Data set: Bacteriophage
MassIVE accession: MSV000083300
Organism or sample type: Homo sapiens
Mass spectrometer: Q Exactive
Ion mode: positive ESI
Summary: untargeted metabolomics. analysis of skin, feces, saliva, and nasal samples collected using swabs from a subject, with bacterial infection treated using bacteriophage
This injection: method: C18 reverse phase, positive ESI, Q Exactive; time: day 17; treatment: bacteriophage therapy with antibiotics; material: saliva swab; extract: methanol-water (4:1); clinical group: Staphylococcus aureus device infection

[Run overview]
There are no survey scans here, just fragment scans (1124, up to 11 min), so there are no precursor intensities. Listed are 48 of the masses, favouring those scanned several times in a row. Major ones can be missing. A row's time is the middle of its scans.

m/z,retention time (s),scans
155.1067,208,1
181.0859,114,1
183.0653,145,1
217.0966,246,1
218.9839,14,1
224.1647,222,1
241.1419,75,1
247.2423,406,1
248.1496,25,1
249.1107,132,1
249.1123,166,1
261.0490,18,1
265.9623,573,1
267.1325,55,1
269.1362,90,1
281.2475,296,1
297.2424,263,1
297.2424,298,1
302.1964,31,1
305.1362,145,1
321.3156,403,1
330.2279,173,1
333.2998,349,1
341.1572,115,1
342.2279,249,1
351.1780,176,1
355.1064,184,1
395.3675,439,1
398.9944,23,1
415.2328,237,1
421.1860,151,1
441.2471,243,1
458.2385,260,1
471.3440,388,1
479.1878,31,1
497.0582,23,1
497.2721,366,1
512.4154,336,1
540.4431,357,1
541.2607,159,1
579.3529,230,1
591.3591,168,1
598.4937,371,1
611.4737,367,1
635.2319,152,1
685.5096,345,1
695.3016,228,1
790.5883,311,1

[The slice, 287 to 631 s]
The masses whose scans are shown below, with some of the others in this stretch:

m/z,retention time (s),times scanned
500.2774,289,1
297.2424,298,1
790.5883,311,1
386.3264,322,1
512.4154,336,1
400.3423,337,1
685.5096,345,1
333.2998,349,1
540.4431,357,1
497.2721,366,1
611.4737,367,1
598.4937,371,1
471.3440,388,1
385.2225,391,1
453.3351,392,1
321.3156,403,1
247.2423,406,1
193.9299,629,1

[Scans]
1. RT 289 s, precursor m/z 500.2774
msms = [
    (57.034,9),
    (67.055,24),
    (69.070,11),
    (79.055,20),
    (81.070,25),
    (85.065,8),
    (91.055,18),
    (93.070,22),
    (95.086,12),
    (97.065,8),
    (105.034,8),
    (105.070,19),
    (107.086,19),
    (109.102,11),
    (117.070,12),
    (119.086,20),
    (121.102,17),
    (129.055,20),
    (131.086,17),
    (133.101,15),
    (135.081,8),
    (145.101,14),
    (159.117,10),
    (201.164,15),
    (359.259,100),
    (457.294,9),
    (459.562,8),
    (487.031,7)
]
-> Level 3: LPE 20:5 | C25H42NO7P | [M+H]+.
Peak formulas, by exact mass:
  57.034: C3H5O+
  67.055: C5H7+
  69.070: C5H9+
  79.055: C6H7+
  81.070: C6H9+
  85.065: C5H9O+
  91.055: C7H7+
  93.070: C7H9+
  95.086: C7H11+
  97.065: C6H9O+
  105.034: C7H5O+
  105.070: C8H9+
  107.086: C8H11+
  109.102: C8H13+
  117.070: C9H9+
  119.086: C9H11+
  121.102: C9H13+
  129.055: C6H9O3+
  131.086: C10H11+
  133.101: C10H13+
  135.081: C9H11O+
  145.101: C11H13+
  159.117: C12H15+
  201.164: C15H21+
  359.259: C23H35O3+ loss of C2H8NO4P

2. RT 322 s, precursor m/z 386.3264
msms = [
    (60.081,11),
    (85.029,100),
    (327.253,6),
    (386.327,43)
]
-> acylcarnitine; CAR 15:0; C22H43NO4; [M+H]+.
Peak formulas, by exact mass:
  60.081: C3H10N+
  85.029: C4H5O2+
  327.253: C19H35O4+ loss of C3H9N
  386.327: C22H44NO4+ (precursor)

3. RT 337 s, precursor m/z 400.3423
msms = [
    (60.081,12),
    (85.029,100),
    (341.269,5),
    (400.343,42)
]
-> The ion is C23H46NO4+. Estimated probability 1.00.
Peak formulas, by exact mass:
  60.081: C3H10N+
  85.029: C4H5O2+
  341.269: C20H37O4+ loss of C3H9N
  400.343: C23H46NO4+ (precursor)

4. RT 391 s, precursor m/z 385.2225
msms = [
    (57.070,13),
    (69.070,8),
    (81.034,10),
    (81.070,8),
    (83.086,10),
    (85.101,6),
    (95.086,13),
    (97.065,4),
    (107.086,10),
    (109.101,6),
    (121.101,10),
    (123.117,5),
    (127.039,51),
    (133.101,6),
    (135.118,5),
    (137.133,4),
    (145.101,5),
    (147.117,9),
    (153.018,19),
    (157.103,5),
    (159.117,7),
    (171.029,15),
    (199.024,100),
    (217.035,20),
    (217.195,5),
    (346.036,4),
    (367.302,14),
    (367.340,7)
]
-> Likely formula C20H32O7 ([M+H]+, ion C20H33O7+). Estimated probability 0.86.
Peak formulas, by exact mass:
  57.070: C4H9+
  69.070: C5H9+
  81.034: C5H5O+
  81.070: C6H9+
  83.086: C6H11+
  85.101: C6H13+
  95.086: C7H11+
  97.065: C6H9O+
  107.086: C8H11+
  109.101: C8H13+
  121.101: C9H13+
  123.117: C9H15+
  127.039: C6H7O3+
  133.101: C10H13+
  135.118: C10H15+
  137.133: C10H17+
  145.101: C11H13+
  147.117: C11H15+
  153.018: C7H5O4+
  159.117: C12H15+
  171.029: C7H7O5+
  199.024: C8H7O6+ loss of C12H26O
  217.035: C8H9O7+ loss of C12H24
  217.195: C16H25+ loss of C4H8O7

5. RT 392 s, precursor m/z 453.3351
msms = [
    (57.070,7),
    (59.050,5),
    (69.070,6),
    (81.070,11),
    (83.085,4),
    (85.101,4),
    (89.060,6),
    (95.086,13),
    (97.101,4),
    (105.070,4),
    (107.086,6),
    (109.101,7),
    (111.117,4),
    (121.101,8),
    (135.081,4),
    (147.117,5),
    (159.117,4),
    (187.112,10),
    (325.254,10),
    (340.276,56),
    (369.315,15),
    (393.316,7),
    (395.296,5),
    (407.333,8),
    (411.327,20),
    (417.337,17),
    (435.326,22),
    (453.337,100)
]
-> The ion is C28H46NaO3+. Another ion of the same compound would help confirm this. Estimated probability 0.96.
Peak formulas, by exact mass:
  57.070: C4H9+
  59.050: C3H7O+
  69.070: C5H9+
  81.070: C6H9+
  83.085: C6H11+
  85.101: C6H13+
  95.086: C7H11+
  97.101: C7H13+
  105.070: C8H9+
  107.086: C8H11+
  109.101: C8H13+
  111.117: C8H15+
  121.101: C9H13+
  135.081: C9H11O+
  147.117: C11H15+
  159.117: C12H15+
  187.112: C13H15O+
  325.254: C23H33O+
  340.276: C24H36O+•
  369.315: C26H41O+ loss of C2H5NaO2
  393.316: C28H41O+
  411.327: C28H43O2+
  417.337: C27H45O3+ loss of CHNa
  453.337: C28H46NaO3+ (precursor)

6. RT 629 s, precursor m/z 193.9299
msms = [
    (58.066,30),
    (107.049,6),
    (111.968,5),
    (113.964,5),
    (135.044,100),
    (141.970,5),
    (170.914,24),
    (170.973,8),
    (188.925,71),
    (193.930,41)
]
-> No formula scored well. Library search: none.

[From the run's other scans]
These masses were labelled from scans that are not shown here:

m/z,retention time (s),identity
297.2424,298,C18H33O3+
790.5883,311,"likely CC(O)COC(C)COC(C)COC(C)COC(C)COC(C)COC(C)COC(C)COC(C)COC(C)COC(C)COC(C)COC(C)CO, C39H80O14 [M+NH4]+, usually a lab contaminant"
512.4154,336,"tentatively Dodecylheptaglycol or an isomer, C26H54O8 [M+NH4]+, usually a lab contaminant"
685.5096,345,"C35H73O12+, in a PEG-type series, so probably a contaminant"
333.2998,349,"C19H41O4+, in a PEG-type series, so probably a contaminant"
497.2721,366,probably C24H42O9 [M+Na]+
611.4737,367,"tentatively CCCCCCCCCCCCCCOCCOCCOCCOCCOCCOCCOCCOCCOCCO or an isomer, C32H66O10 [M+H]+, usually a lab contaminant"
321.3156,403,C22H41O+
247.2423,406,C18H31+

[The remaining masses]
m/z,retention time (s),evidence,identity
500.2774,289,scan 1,"LPE 20:5, C25H42NO7P [M+H]+"
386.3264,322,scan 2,"CAR 15:0, C22H43NO4 [M+H]+"
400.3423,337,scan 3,C23H46NO4+
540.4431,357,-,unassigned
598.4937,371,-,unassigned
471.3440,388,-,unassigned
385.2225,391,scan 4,probably C20H32O7 [M+H]+
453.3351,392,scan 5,probably C28H46NaO3+
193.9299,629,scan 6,unassigned